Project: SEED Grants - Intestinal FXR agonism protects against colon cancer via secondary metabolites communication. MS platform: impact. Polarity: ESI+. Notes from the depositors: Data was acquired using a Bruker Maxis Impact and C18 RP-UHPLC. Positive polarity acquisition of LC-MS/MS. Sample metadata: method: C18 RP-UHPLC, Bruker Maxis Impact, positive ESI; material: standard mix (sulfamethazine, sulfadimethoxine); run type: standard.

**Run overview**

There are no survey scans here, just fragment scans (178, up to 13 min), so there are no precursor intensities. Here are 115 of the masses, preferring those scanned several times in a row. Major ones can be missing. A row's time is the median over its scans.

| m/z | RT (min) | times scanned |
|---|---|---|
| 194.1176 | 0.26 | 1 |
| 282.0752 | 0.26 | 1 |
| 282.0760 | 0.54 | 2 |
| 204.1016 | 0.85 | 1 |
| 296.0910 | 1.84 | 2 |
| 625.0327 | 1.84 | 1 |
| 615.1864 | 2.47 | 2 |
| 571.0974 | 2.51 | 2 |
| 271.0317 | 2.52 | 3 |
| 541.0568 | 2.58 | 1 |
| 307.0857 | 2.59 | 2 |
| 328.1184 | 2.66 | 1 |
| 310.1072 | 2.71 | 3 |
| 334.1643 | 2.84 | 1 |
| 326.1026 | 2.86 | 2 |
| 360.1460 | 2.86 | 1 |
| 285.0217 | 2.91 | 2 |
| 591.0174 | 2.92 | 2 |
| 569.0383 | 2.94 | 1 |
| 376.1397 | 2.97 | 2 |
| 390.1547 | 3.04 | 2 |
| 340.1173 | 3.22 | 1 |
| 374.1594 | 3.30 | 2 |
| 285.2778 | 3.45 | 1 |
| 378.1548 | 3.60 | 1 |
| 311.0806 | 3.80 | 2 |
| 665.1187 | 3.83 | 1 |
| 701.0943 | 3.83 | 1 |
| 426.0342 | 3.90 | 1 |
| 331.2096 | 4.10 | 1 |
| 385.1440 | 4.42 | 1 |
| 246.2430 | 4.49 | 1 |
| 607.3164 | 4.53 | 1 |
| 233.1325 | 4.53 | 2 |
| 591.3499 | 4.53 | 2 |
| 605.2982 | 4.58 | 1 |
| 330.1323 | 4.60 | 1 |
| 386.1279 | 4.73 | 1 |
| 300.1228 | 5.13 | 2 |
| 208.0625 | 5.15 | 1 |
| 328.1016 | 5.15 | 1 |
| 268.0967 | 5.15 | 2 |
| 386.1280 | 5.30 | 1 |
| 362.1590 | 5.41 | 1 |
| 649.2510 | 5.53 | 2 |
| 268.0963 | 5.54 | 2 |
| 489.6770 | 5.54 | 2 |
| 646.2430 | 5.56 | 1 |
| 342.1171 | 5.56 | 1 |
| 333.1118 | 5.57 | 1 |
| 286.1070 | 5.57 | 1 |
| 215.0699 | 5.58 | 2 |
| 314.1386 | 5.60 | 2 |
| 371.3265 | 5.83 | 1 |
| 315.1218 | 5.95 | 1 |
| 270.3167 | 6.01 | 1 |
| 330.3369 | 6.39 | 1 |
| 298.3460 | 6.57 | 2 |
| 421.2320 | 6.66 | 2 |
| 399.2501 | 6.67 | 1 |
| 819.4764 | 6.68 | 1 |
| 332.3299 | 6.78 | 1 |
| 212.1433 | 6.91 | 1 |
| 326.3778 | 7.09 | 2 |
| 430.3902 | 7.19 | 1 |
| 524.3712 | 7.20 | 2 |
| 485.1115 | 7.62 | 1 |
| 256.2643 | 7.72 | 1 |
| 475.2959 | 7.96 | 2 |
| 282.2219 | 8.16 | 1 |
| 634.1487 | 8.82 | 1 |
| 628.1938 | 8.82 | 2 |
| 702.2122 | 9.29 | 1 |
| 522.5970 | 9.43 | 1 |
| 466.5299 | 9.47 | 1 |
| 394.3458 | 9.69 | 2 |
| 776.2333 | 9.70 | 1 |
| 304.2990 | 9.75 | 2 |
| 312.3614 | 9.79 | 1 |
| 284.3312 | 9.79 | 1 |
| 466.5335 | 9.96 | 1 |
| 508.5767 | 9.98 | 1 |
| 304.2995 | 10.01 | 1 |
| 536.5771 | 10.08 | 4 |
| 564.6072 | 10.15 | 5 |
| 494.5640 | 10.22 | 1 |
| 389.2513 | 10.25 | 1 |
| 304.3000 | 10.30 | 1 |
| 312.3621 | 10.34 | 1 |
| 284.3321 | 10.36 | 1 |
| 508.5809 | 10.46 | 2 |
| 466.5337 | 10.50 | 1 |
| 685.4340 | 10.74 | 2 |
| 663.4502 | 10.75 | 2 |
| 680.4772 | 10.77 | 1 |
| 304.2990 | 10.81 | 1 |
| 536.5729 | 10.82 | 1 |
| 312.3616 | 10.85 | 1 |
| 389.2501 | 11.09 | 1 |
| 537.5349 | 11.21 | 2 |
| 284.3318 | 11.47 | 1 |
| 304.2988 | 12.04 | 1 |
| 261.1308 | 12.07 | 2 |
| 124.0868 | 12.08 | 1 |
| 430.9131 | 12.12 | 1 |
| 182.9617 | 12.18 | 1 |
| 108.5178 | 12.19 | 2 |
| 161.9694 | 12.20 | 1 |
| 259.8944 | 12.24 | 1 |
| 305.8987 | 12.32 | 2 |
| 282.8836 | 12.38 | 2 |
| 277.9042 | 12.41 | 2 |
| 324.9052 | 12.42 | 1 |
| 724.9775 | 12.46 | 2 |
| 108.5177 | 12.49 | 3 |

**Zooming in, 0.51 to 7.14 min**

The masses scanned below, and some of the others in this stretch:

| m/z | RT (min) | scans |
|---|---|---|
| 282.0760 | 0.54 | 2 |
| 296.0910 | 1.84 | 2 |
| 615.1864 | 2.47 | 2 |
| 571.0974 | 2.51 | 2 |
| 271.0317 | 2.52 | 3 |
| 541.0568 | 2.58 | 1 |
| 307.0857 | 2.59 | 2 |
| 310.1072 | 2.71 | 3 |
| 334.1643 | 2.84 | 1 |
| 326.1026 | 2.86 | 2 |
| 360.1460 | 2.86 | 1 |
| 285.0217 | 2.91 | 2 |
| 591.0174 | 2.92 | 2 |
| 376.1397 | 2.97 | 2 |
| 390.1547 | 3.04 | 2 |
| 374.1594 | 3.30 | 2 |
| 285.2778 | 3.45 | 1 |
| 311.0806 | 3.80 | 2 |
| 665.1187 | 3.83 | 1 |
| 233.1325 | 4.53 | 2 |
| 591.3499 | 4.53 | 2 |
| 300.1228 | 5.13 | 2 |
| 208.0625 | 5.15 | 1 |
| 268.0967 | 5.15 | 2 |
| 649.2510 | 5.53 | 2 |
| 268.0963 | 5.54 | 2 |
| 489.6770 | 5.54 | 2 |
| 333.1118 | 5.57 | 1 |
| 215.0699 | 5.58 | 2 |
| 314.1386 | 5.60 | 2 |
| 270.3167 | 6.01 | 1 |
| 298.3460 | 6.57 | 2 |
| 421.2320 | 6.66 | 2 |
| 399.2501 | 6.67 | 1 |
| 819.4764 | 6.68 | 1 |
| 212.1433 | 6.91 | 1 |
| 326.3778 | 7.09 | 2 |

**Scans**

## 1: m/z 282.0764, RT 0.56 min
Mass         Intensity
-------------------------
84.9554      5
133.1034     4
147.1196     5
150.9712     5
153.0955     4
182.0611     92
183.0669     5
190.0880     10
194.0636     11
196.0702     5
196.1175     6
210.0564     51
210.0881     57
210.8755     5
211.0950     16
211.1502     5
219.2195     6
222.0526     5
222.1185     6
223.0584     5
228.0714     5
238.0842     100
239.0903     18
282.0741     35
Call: Best ion formula, uncertain: C16H12NO4+. This scan alone may not settle the call.

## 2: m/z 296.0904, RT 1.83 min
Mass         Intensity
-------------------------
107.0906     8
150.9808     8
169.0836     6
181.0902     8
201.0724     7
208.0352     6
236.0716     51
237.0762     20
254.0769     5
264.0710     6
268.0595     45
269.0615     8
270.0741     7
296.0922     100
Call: Best ion formula, uncertain: C17H14NO4+. This scan alone may not settle the call.

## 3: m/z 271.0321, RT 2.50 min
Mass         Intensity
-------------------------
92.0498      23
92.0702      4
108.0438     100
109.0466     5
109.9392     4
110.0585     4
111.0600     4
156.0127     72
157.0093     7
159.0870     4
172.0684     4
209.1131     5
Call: [M+H]+ of C9H10N4O2S2, probably sulfamethizole, Cc1nnc(NS(=O)(=O)c2ccc(N)cc2)s1. Confidence 0.90.
Assigned peaks:
- 108.0438 C6H6NO+ loss of C3H5N3OS2
- 92.0498 C6H6N+ from *c1ccc(N)cc1
Possible structures for C9H10N4O2S2 [M+H]+ (probability):
- sulfamethizole, Cc1nnc(NS(=O)(=O)c2ccc(N)cc2)s1: 0.90
- none of these: 0.10

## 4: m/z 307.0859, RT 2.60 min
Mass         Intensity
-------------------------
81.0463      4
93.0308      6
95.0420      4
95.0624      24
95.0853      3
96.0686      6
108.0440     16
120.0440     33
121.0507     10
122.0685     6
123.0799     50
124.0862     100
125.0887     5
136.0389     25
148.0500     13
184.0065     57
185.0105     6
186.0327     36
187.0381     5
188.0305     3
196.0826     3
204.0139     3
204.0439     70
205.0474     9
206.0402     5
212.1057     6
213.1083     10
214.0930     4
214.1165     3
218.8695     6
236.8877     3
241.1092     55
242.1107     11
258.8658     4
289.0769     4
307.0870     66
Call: [M+H]+ of C13H14N4O3S, probably Cc1cc(C)nc(NS(=O)(=O)c2ccc(NC=O)cc2)n1. Confidence 0.71. Class: Benzene and substituted derivatives.
Assigned peaks:
- 307.0870 C13H15N4O3S+ (precursor)
- 241.1092 C13H13N4O+ loss of H2O2S
- 204.0439 C6H10N3O3S+ loss of C7H5N
- 186.0327 C6H8N3O2S+ from *S(=O)(=O)Nc1nc(C)cc(C)n1
- 184.0065 C7H6NO3S+ from *S(=O)(=O)c1ccc(NC=O)cc1
- 148.0500 C7H6N3O+ loss of C6H9NO2S
- 136.0389 C7H6NO2+ loss of C6H9N3OS
- 124.0862 C6H10N3+ from *Nc1nc(C)cc(C)n1
- 123.0799 C8H11O+ loss of C5H4N4O2S
- 121.0507 C5H5N4+ loss of C8H10O3S
- 120.0440 C7H6NO+ from *c1ccc(NC=O)cc1
- 108.0440 C6H6NO+ loss of C7H9N3O2S
Possible structures for C13H14N4O3S [M+H]+ (probability):
- Cc1cc(C)nc(NS(=O)(=O)c2ccc(NC=O)cc2)n1: 0.71
- none of these: 0.29

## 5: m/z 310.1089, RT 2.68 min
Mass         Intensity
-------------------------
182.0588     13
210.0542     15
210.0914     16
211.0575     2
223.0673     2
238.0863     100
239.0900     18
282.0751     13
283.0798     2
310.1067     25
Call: Best ion formula, uncertain: C18H16NO4+. Confidence 0.58.
Assigned peaks:
- 310.1067 C18H16NO4+ (precursor)
- 282.0751 C16H12NO4+ loss of C2H4
- 238.0863 C15H12NO2+ loss of C3H4O2
- 210.0914 C14H12NO+ loss of C4H4O3
- 210.0542 C13H8NO2+ loss of C5H8O2
- 182.0588 C12H8NO+ loss of C6H8O3

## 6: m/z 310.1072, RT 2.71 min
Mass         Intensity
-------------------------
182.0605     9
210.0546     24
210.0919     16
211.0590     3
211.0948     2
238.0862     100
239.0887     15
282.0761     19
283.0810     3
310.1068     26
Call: Best ion formula, uncertain: C18H16NO4+. Confidence 0.58.
Assigned peaks:
- 310.1068 C18H16NO4+ (precursor)
- 282.0761 C16H12NO4+ loss of C2H4
- 238.0862 C15H12NO2+ loss of C3H4O2
- 210.0919 C14H12NO+ loss of C4H4O3
- 210.0546 C13H8NO2+ loss of C5H8O2
- 182.0605 C12H8NO+ loss of C6H8O3

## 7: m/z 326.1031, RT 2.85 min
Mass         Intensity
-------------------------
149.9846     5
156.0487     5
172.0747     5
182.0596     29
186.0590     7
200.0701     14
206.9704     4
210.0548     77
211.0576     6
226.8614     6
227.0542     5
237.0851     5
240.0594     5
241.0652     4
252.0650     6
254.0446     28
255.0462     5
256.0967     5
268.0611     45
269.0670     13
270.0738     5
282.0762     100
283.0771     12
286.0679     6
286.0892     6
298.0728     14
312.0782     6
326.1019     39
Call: Ion formula C18H16NO5+; adduct and structure open. This scan alone may not settle the call. Confidence 0.95.
Assigned peaks:
- 326.1019 C18H16NO5+ (precursor)
- 282.0762 C16H12NO4+ loss of C2H4O
- 268.0611 C15H10NO4+ loss of C3H6O
- 256.0967 C15H14NO3+ loss of C3H2O2
- 254.0446 C14H8NO4+ loss of C4H8O
- 252.0650 C15H10NO3+ loss of C3H6O2
- 210.0548 C13H8NO2+ loss of C5H8O3
- 200.0701 C12H10NO2+ loss of C6H6O3
- 182.0596 C12H8NO+ loss of C6H8O4
- 172.0747 C11H10NO+ loss of C7H6O4

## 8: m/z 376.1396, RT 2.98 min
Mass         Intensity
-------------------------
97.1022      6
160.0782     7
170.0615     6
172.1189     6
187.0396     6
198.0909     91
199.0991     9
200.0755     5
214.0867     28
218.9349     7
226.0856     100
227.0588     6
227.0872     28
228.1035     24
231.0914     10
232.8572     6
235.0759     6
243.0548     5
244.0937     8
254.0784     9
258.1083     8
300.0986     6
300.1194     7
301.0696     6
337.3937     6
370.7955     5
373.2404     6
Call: Ion C19H22NO7+, likely [M+H]+ of C19H21NO7; structure open. Confidence 0.85.
Assigned peaks:
- 301.0696 C16H13O6+ loss of C3H9NO
- 235.0759 C16H11O2+
- 226.0856 C14H12NO2+ loss of C5H10O5
- 214.0867 C13H12NO2+ loss of C6H10O5
- 200.0755 C5H14NO7+ loss of C14H8
- 198.0909 C13H12NO+ loss of C6H10O6
- 187.0396 C11H7O3+ loss of C8H15NO4

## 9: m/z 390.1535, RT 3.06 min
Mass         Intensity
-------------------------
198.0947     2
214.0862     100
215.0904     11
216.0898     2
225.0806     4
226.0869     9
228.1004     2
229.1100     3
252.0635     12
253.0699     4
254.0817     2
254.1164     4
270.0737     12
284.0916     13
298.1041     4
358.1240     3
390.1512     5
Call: Ion C20H24NO7+, likely [M+H]+ of C20H23NO7; structure open. Confidence 0.74.
Assigned peaks:
- 390.1512 C20H24NO7+ (precursor)
- 284.0916 C16H14NO4+ loss of C4H10O3
- 270.0737 C12H14O7+•
- 252.0635 C12H12O6+•
- 226.0869 C14H12NO2+ loss of C6H12O5
- 214.0862 C13H12NO2+ loss of C7H12O5

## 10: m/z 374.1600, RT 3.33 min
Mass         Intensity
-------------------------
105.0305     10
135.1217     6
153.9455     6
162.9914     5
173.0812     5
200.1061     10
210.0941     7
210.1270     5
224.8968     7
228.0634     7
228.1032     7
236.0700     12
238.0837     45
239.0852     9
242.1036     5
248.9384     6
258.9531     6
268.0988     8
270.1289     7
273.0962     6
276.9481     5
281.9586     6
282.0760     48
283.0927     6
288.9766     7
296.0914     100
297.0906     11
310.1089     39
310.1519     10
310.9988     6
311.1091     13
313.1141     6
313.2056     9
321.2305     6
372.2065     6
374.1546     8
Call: Ion C20H24NO6+, likely [M+H]+ of C20H23NO6; structure open. Confidence 0.72.
Assigned peaks:
- 296.0914 C17H14NO4+
- 238.0837 C12H14O5+•
- 210.1270 C15H16N+ loss of C5H8O6
- 200.1061 C13H14NO+ loss of C7H10O5
- 173.0812 C8H13O4+
Possible structures for C20H23NO6 [M+H]+ (probability):
- COCOc1c(OC)ccc2[nH]c(-c3cc(OC)c(OC)c(OC)c3)cc12: 0.05
- CCOC(=O)C1=C(C)NC(C)=C(C(=O)OCC)C1c1ccccc1C(=O)O: 0.04
- CCOC(=O)C1=C(C)N=C(C)C(C(=O)OCC)C1c1ccccc1C(=O)O: 0.04
- COCOc1c(OC)ccc2cc(-c3cc(OC)c(OC)c(OC)c3)[nH]c12: 0.04
- none of these: 0.83

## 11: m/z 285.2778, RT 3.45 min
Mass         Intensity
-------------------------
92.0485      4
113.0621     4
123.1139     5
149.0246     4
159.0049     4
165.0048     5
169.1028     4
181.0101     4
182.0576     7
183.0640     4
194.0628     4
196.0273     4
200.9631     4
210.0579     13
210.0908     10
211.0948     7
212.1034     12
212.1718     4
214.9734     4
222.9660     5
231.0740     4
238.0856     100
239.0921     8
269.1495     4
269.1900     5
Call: Best ion formula, uncertain: C18H37O2+. Much of the strong signal is not assigned to this ion.

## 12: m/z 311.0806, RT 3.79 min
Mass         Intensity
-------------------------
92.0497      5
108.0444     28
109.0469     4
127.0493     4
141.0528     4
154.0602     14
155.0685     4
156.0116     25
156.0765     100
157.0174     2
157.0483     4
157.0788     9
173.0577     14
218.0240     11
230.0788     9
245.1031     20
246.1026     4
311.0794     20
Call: [M+H]+ of C12H14N4O4S, probably Sulfadimethoxine, COc1cc(NS(=O)(=O)c2ccc(N)cc2)nc(OC)n1. Confidence 0.78.
Assigned peaks:
- 311.0794 C12H15N4O4S+ (precursor)
- 245.1031 C12H13N4O2+ loss of H2O2S
- 173.0577 C9H7N3O+•
- 156.0765 C6H10N3O2+ from *Nc1cc(OC)nc(OC)n1
- 156.0116 C6H6NO2S+ from *S(=O)(=O)c1ccc(N)cc1
- 154.0602 C6H8N3O2+ from *Nc1cc(OC)nc(OC)n1
- 127.0493 C5H7N2O2+ loss of C7H8N2O2S
- 108.0444 C6H6NO+
- 92.0497 C6H6N+ from *c1ccc(N)cc1
Possible structures for C12H14N4O4S [M+H]+ (probability):
- Sulfadimethoxine, COc1cc(NS(=O)(=O)c2ccc(N)cc2)nc(OC)n1: 0.78
- sulphamoprine, COc1cc(OC)nc(NS(=O)(=O)c2ccc(N)cc2)n1: 0.09
- Sulfadoxine, COc1ncnc(NS(=O)(=O)c2ccc(N)cc2)c1OC: 0.05
- none of these: 0.08

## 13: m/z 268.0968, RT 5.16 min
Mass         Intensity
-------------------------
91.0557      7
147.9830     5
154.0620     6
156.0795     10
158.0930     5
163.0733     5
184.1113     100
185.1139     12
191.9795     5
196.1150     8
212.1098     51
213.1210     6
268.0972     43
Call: Ion formula C16H14NO3+; adduct and structure open. This scan alone may not settle the call. Confidence 0.94.
Assigned peaks:
- 268.0972 C16H14NO3+ (precursor)
- 184.1113 C13H14N+ loss of C3O3

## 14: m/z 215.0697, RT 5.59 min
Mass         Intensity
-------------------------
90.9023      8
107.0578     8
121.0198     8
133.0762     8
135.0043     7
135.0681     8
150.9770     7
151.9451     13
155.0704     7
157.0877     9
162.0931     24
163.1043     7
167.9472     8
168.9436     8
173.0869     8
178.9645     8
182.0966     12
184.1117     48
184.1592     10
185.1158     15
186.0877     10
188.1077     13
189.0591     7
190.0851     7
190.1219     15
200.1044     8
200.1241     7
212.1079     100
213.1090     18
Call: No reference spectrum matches. Formula: undetermined. By mass alone: 133.0762 C8H9N2+.

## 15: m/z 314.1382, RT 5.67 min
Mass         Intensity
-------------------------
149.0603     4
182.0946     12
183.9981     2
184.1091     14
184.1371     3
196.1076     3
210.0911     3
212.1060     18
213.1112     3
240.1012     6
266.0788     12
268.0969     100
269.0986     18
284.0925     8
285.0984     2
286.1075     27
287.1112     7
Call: [M+H]+ of C18H19NO4, probably Coumarin 314, CCOC(=O)c1cc2cc3c4c(c2oc1=O)CCCN4CCC3. Confidence 0.89.
Assigned peaks:
- 286.1075 C16H16NO4+ loss of C2H4
- 284.0925 C16H14NO4+ loss of C2H6
- 268.0969 C16H14NO3+ loss of C2H6O
- 240.1012 C15H14NO2+ from *c1cc2cc3c4c(c2oc1=O)CCCN4CCC3
- 212.1060 C14H14NO+ loss of C4H6O3
- 149.0603 C9H9O2+ loss of C9H11NO2
Possible structures for C18H19NO4 [M+H]+ (probability):
- Coumarin 314, CCOC(=O)c1cc2cc3c4c(c2oc1=O)CCCN4CCC3: 0.89
- none of these: 0.11

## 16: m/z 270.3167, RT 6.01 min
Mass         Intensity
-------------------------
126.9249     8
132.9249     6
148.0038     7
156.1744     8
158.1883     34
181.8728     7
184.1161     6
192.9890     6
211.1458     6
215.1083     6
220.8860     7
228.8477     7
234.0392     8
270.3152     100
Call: Best ion formula, uncertain: C18H40N+. This scan alone may not settle the call.

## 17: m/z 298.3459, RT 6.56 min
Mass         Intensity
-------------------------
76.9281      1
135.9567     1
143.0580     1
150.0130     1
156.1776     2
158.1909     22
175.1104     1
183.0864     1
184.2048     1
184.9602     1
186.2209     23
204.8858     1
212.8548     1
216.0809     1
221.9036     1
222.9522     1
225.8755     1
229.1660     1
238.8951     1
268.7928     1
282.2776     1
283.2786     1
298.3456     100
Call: Ion formula C20H44N+; adduct and structure open. This scan alone may not settle the call. Confidence 0.94.
Assigned peaks:
- 298.3456 C20H44N+ (precursor)
- 186.2209 C12H28N+ loss of C8H16
- 184.2048 C12H26N+ loss of C8H18
- 158.1909 C10H24N+ loss of C10H20

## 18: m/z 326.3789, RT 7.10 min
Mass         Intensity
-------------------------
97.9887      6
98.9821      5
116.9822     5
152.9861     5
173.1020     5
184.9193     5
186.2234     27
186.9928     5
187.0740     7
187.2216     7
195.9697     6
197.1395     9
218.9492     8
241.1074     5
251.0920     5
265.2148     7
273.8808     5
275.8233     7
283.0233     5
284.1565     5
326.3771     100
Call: Best ion formula, uncertain: C22H48N+.

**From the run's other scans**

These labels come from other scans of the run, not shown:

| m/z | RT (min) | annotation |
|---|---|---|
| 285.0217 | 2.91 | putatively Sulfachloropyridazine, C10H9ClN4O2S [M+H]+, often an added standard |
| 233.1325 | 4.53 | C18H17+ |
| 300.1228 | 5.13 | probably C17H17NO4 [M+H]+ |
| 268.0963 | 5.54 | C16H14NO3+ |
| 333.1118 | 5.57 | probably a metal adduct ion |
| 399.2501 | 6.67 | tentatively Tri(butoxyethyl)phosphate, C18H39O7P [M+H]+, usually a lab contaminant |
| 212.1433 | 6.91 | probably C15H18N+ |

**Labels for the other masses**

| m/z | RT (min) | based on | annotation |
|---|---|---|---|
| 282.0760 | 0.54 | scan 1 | tentatively C16H12NO4+ |
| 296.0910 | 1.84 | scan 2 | tentatively C17H14NO4+ |
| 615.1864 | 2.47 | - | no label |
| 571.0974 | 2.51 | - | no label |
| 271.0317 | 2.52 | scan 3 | likely sulfamethizole, C9H10N4O2S2 [M+H]+, often an added standard |
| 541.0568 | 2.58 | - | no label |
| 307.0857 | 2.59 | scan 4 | likely Cc1cc(C)nc(NS(=O)(=O)c2ccc(NC=O)cc2)n1, C13H14N4O3S [M+H]+ |
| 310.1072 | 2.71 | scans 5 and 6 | tentatively C18H16NO4+ |
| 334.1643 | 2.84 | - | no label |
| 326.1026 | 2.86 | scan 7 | probably C18H16NO5+ |
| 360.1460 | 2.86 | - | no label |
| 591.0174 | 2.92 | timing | probably [2M+Na]+ of the molecule that gives 285.0217 (putatively Sulfachloropyridazine), often an added standard |
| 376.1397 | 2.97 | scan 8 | probably C19H21NO7 [M+H]+ |
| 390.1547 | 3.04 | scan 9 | probably C20H23NO7 [M+H]+ |
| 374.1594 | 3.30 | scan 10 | probably C20H23NO6 [M+H]+ |
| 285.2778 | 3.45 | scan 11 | tentatively C18H37O2+ (the spectrum may be mixed) |
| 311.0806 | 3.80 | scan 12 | likely Sulfadimethoxine, C12H14N4O4S [M+H]+, often an added standard |
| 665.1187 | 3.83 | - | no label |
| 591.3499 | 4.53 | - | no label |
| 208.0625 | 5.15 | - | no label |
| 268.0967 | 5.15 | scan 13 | probably C16H14NO3+ |
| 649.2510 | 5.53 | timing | probably [2M+Na]+ of the molecule that gives 314.1386 (likely Coumarin 314), usually a lab contaminant |
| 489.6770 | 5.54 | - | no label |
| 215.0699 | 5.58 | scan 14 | no label |
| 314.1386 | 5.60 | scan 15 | likely Coumarin 314, C18H19NO4 [M+H]+, usually a lab contaminant |
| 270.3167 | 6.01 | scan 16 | tentatively C18H40N+ |
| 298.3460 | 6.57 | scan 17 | probably C20H44N+ |
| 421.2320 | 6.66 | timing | probably [M+Na]+ of the molecule that gives 399.2501 (tentatively Tri(butoxyethyl)phosphate), usually a lab contaminant |
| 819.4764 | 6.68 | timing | probably [2M+Na]+ of the molecule that gives 399.2501 (tentatively Tri(butoxyethyl)phosphate), usually a lab contaminant |
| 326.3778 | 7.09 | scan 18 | tentatively C22H48N+ |

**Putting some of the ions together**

- At 2.91 min, 2 masses probably come from one molecule, putatively Sulfachloropyridazine (C10H9ClN4O2S), often an added standard: 285.0217 [M+H]+ and 591.0174 [2M+Na]+.
- At 5.60 min, 2 masses probably come from one molecule, likely Coumarin 314 (C18H19NO4), usually a lab contaminant: 314.1386 [M+H]+ and 649.2510 [2M+Na]+.
- At 6.67 min, 3 masses probably come from one molecule, tentatively Tri(butoxyethyl)phosphate (C18H39O7P), usually a lab contaminant: 399.2501 [M+H]+, 421.2320 [M+Na]+ and 819.4764 [2M+Na]+.